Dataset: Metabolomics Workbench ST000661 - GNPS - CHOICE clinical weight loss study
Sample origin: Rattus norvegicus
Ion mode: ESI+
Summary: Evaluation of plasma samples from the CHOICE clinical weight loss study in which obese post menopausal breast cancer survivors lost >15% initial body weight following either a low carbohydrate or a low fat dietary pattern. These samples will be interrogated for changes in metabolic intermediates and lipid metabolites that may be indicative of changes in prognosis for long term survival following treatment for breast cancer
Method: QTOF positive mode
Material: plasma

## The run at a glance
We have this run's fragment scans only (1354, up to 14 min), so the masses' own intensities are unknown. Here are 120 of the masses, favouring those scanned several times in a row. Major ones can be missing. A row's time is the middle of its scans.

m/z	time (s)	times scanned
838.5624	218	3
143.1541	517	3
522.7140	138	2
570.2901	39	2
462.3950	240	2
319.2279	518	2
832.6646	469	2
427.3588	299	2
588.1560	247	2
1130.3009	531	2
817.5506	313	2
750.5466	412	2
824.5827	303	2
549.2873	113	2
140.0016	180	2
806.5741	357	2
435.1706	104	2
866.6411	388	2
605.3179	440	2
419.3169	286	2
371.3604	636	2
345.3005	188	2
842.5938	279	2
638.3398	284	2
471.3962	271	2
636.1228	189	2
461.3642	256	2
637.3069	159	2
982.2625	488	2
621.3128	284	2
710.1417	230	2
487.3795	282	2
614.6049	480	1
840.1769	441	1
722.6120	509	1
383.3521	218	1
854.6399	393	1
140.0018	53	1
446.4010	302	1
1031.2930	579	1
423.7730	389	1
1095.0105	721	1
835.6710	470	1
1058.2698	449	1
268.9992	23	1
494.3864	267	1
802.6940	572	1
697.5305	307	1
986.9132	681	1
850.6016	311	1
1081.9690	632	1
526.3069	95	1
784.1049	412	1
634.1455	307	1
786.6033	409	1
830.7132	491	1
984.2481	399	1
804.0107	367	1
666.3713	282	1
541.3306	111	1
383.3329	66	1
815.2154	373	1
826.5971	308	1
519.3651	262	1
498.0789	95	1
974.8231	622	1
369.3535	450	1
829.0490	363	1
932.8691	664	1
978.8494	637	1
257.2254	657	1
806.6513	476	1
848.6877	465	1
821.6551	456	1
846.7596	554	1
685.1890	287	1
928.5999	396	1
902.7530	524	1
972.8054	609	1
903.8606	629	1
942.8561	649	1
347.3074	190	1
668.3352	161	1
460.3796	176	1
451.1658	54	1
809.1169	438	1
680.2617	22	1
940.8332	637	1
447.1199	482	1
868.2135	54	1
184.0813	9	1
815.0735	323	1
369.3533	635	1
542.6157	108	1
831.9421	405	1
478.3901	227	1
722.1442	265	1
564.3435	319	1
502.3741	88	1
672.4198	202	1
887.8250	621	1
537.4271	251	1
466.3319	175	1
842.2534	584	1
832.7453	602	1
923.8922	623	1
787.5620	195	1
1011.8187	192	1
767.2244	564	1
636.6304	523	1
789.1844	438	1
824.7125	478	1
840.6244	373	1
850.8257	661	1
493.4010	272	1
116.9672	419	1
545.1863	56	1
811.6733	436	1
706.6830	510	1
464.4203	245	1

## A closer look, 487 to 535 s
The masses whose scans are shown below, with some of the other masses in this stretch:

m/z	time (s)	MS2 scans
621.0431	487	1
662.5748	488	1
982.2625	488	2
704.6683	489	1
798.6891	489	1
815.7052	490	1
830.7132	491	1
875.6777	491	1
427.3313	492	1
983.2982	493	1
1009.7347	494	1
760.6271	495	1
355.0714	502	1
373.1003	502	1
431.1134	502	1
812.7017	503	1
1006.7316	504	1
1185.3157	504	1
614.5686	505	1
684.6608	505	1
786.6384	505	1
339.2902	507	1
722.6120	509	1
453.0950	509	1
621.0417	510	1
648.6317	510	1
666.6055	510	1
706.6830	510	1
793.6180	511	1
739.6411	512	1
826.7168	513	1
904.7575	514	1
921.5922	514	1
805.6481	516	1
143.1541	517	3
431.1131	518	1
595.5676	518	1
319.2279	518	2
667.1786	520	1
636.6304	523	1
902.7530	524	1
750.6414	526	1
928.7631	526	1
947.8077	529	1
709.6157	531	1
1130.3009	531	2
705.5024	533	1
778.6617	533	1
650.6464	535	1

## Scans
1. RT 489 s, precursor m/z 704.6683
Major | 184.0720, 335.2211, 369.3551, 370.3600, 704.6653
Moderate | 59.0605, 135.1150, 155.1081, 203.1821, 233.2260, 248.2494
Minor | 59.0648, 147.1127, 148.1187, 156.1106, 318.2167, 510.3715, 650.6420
Low-mass fragments fit 155.1081 C9H15O2+, 147.1127 C6H15N2O2+, 59.0605 C2H7N2+. Formula: undetermined. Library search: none.

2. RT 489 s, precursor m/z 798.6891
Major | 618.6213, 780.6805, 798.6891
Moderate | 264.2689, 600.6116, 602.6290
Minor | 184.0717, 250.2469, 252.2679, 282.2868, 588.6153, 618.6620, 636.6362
Composition C47H92NO8+; not identified further.

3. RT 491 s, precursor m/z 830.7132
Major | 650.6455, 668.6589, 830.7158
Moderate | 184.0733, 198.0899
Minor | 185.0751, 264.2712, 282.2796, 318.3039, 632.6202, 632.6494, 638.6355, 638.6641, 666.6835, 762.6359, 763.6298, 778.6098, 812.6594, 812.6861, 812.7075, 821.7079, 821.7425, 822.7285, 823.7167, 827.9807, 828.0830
Likely formula C48H95NO9 ([M+H]+, ion C48H96NO9+). Class: Sphingolipids.
Peak assignments: 650.6455 C42H84NO3+; 668.6589 C42H86NO4+; 830.7158 C48H96NO9+ (precursor)

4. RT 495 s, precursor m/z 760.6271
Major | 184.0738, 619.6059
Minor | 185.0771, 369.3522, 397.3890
Composition C43H87NO7P+; not identified further. Class: Glycerophospholipids.
Peak assignments: 184.0738 C5H15NO4P+; 619.6059 C41H79O3+

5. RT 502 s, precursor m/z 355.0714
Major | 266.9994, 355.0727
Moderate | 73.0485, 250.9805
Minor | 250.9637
Likely siloxane background ion.

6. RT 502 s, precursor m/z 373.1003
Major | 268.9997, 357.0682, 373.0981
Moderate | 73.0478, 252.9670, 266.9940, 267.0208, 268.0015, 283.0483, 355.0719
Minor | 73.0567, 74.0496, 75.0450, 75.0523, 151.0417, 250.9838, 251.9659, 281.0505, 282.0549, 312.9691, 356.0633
Formula C20H15F3N2S ([M+H]+), rings plus double bonds: 13. No structure assigned.
Peak assignments: 267.0208 C12H6F3N2S+; 283.0483 C16H6F3N2+ (C4H10S lost); 357.0682 C19H12F3N2S+ (CH4 lost); 373.0981 C20H16F3N2S+ (precursor)

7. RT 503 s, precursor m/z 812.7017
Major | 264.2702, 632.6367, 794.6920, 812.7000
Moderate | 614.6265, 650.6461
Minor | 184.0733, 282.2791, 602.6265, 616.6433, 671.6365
Composition C48H94NO8+; not identified further. Class: Sphingolipids.
Peak assignments: 264.2702 C18H34N+; 614.6265 C42H80NO+; 632.6367 C42H82NO2+; 650.6461 C42H84NO3+; 794.6920 C48H92NO7+ (H2O lost); 812.7000 C48H94NO8+ (precursor)

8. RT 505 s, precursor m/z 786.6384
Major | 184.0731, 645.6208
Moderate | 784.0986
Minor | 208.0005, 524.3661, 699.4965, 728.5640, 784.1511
Ion formula probably C45H89NO7P+. Class: Glycerophospholipids.
Peak assignments: 184.0731 C5H15NO4P+; 645.6208 C43H81O3+

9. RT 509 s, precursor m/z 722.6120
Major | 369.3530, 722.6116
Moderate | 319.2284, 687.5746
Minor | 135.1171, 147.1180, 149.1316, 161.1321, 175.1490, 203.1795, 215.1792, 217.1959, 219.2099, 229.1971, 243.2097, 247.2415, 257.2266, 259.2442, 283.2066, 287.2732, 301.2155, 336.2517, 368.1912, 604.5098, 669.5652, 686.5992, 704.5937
Lipid CE 20:4;O2 (C47H76O4, [M+NH4]+); chains and positions are not fixed.
Peak assignments: 319.2284 C20H31O3+; 369.3530 C27H45+; 687.5746 C47H75O3+ (H2O + NH3 lost); 722.6116 C47H80NO4+ (precursor)

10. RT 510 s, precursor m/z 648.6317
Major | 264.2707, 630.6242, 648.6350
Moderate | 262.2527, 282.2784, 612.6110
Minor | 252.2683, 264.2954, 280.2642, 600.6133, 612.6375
Likely formula C42H81NO3 ([M+H]+, ion C42H82NO3+). Class: Sphingolipids.
Peak assignments: 252.2683 C17H34N+; 262.2527 C18H32N+; 264.2707 C18H34N+; 282.2784 C18H36NO+; 612.6110 C42H78NO+ (2 H2O lost); 630.6242 C42H80NO2+ (H2O lost); 648.6350 C42H82NO3+ (precursor)

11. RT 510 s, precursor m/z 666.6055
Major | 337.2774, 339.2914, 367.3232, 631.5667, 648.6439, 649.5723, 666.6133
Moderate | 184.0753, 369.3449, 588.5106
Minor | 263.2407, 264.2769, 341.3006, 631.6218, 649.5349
Composition C41H80NO5+; not identified further. Class: Glycerolipids.
Peak assignments: 337.2774 C24H35N+•; 339.2914 C21H39O3+; 367.3232 C23H43O3+; 631.5667 C41H75O4+ (H2O + NH3 lost)

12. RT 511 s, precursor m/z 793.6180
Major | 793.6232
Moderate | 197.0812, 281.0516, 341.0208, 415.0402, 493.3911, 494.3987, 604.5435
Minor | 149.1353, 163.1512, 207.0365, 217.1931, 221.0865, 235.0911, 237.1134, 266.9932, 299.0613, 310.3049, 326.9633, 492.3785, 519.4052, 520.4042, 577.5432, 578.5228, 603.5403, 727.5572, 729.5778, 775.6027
Neutral losses: H2O to 775.6027. Formula: undetermined. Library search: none.

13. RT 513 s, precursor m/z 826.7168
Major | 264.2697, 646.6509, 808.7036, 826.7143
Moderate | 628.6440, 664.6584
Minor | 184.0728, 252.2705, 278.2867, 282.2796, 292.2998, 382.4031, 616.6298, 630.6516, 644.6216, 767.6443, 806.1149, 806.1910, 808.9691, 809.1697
Likely formula C49H95NO8 ([M+H]+, ion C49H96NO8+). Class: Sphingolipids.
Peak assignments: 264.2697 C18H34N+; 628.6440 C43H82NO+; 646.6509 C43H84NO2+; 664.6584 C43H86NO3+; 808.7036 C49H94NO7+ (H2O lost); 826.7143 C49H96NO8+ (precursor)

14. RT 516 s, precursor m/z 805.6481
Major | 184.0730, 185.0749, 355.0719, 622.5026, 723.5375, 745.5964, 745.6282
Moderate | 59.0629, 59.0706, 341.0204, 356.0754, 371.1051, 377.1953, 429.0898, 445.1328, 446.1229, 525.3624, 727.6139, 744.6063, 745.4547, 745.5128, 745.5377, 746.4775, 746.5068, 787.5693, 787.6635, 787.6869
Probably PC 36:1, C44H86NO8P, as [M+NH4]+.

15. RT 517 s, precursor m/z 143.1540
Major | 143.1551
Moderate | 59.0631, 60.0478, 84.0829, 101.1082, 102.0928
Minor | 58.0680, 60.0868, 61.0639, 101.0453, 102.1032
Ion formula probably C8H19N2+. This spectrum alone may not be enough to confirm it.

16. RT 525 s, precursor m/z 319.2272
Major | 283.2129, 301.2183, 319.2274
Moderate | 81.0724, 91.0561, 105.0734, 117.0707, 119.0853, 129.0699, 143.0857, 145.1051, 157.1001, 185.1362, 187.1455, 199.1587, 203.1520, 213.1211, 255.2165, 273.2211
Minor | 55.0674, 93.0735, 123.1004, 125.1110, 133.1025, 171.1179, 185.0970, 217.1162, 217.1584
Composition C20H31O3+; not identified further.
Peak assignments: 117.0707 C9H9+; 119.0853 C9H11+; 129.0699 C10H9+; 133.1025 C10H13+; 143.0857 C11H11+; 171.1179 C13H15+; 217.1584 C15H21O+; 273.2211 C19H29O+ (CH2O2 lost); 301.2183 C20H29O2+ (H2O lost); 319.2274 C20H31O3+ (precursor)

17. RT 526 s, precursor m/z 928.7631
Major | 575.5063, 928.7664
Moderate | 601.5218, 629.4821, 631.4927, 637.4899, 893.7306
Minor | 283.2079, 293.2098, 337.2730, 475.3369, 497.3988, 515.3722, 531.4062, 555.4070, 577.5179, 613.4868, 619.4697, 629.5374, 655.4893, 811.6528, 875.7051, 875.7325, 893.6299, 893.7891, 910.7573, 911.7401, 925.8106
Composition C57H102NO8+; not identified further. Class: Glycerolipids.
Peak assignments: 283.2079 C20H27O+; 293.2098 C18H29O3+; 337.2730 C21H37O3+; 475.3369 C36H43+; 515.3722 C32H51O5+; 531.4062 C33H55O5+; 555.4070 C35H55O5+; 575.5063 C37H67O4+; 577.5179 C37H69O4+; 601.5218 C39H69O4+; 613.4868 C39H65O5+; 629.4821 C39H65O6+; 629.5374 C37H73O7+; 631.4927 C39H67O6+; 637.4899 C37H67NO7+•; 811.6528 C51H87O7+; 875.7325 C54H99O8+ (C3H3N lost); 893.7306 C57H97O7+ (H2O + NH3 lost); 910.7573 C57H100NO7+ (H2O lost); 911.7401 C57H99O8+ (NH3 lost); 928.7664 C57H102NO8+ (precursor)

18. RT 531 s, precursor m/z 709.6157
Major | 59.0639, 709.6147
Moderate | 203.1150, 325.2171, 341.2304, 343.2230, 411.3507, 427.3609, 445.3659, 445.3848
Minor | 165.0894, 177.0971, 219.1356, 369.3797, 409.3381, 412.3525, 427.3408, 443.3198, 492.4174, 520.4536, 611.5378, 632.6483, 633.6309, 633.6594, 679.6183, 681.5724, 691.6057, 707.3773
Ion formula probably C47H81O4+.

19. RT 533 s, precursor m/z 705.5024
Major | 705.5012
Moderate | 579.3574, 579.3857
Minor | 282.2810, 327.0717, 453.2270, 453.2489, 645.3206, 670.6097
Ion formula probably C45H70O4P+. This scan alone may not settle the call.

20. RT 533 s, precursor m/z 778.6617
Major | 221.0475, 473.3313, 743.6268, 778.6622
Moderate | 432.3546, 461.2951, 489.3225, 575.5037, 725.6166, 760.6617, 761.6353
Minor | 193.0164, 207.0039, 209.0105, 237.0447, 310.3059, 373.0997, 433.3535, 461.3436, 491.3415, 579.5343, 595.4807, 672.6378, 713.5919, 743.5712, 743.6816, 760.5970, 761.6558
Neutral losses: NH3 to 761.6353, H2O + NH3 to 743.6268. Formula: undetermined. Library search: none.

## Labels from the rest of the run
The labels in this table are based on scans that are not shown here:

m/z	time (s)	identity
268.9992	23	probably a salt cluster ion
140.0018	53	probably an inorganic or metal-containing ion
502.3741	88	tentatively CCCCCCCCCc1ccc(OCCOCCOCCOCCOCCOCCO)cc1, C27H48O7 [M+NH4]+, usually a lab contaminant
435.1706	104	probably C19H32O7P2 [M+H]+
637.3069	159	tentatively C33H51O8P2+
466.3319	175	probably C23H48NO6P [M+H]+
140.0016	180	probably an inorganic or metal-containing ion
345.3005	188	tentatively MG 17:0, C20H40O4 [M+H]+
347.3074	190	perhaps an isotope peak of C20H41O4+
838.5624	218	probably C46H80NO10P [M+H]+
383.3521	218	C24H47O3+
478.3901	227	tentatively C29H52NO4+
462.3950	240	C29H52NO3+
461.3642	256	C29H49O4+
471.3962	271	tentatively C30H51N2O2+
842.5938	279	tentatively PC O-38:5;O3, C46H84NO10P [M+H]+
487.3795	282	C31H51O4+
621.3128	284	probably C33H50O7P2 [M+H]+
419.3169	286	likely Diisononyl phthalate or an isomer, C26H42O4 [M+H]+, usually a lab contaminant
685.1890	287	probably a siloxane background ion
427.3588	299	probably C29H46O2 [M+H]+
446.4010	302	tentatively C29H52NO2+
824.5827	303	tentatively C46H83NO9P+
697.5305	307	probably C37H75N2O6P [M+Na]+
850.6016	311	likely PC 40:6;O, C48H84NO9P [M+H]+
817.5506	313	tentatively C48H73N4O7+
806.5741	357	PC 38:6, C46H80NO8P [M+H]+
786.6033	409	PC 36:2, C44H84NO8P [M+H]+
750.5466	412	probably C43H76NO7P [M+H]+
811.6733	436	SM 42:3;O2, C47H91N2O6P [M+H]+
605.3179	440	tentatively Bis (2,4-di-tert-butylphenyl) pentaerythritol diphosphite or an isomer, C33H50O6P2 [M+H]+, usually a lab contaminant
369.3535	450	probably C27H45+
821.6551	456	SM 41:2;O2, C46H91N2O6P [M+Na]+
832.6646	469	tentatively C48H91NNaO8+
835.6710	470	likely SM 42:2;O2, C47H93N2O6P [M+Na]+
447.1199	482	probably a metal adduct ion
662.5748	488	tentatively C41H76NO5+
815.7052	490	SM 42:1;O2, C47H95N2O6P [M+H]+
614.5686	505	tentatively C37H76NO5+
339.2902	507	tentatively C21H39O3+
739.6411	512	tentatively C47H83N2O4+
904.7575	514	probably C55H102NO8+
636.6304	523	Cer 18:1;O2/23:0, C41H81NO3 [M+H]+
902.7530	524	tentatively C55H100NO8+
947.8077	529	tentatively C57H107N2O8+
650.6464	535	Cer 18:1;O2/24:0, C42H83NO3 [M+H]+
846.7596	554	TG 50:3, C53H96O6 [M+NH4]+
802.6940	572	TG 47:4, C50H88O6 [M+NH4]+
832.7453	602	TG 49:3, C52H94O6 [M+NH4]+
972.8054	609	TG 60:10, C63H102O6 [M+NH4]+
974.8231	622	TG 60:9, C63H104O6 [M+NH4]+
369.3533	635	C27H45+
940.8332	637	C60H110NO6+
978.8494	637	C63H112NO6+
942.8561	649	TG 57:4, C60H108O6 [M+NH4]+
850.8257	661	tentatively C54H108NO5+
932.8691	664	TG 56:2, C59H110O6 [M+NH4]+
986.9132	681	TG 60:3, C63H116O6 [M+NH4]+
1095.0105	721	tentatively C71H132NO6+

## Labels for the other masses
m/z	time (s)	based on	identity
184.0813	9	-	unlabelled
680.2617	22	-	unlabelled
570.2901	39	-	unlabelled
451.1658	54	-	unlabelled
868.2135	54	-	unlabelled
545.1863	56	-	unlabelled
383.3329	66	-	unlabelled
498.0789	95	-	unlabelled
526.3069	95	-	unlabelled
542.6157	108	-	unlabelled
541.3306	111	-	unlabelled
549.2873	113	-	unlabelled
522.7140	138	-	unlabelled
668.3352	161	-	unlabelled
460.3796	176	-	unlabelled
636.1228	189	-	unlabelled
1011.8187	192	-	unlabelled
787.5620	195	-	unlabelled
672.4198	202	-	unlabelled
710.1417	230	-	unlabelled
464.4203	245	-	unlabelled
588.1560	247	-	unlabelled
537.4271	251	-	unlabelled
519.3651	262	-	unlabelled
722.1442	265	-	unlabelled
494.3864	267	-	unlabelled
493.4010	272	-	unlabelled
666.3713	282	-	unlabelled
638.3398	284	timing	probably [M+NH4]+ of the molecule that gives 621.3128 (C33H50O7P2)
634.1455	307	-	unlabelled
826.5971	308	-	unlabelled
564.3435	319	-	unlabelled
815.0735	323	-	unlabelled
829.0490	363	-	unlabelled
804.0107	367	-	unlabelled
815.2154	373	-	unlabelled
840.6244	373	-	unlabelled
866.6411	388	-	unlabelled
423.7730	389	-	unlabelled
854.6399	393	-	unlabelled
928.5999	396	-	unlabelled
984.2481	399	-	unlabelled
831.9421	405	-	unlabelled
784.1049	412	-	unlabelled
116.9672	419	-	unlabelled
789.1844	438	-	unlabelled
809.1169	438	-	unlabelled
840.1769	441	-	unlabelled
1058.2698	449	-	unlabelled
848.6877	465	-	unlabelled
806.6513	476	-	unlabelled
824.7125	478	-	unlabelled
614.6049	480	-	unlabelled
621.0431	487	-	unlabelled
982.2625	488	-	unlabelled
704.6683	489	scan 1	unlabelled
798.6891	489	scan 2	probably C47H92NO8+
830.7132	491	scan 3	probably C48H95NO9 [M+H]+
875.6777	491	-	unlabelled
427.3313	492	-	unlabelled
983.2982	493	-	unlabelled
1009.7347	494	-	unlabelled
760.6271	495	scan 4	C43H87NO7P+
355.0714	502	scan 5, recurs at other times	probably a siloxane background ion (perhaps background, or a peak's tail)
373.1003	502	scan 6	probably C20H15F3N2S [M+H]+
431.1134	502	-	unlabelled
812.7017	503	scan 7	C48H94NO8+
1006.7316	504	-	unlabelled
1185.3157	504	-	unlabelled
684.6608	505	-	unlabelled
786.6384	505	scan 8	tentatively C45H89NO7P+
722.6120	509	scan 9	CE 20:4;O2, C47H76O4 [M+NH4]+
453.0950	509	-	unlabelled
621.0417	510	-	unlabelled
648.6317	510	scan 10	probably C42H81NO3 [M+H]+
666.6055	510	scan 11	C41H80NO5+
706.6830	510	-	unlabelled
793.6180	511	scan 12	unlabelled
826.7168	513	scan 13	probably C49H95NO8 [M+H]+
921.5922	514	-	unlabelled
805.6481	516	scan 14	likely PC 36:1, C44H86NO8P [M+NH4]+
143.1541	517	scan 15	tentatively C8H19N2+
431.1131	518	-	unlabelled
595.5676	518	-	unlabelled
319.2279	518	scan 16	C20H31O3+
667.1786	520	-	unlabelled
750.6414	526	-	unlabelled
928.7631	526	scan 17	C57H102NO8+
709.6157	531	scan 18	tentatively C47H81O4+
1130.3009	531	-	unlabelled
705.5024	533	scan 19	tentatively C45H70O4P+
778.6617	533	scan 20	unlabelled
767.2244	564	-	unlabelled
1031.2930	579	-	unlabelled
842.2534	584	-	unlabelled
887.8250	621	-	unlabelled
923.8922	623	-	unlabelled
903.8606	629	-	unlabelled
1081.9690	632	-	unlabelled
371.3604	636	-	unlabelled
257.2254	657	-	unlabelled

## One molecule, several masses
- At 284 s, 2 masses probably come from one molecule, C33H50O7P2: 621.3128 [M+H]+ and 638.3398 [M+NH4]+.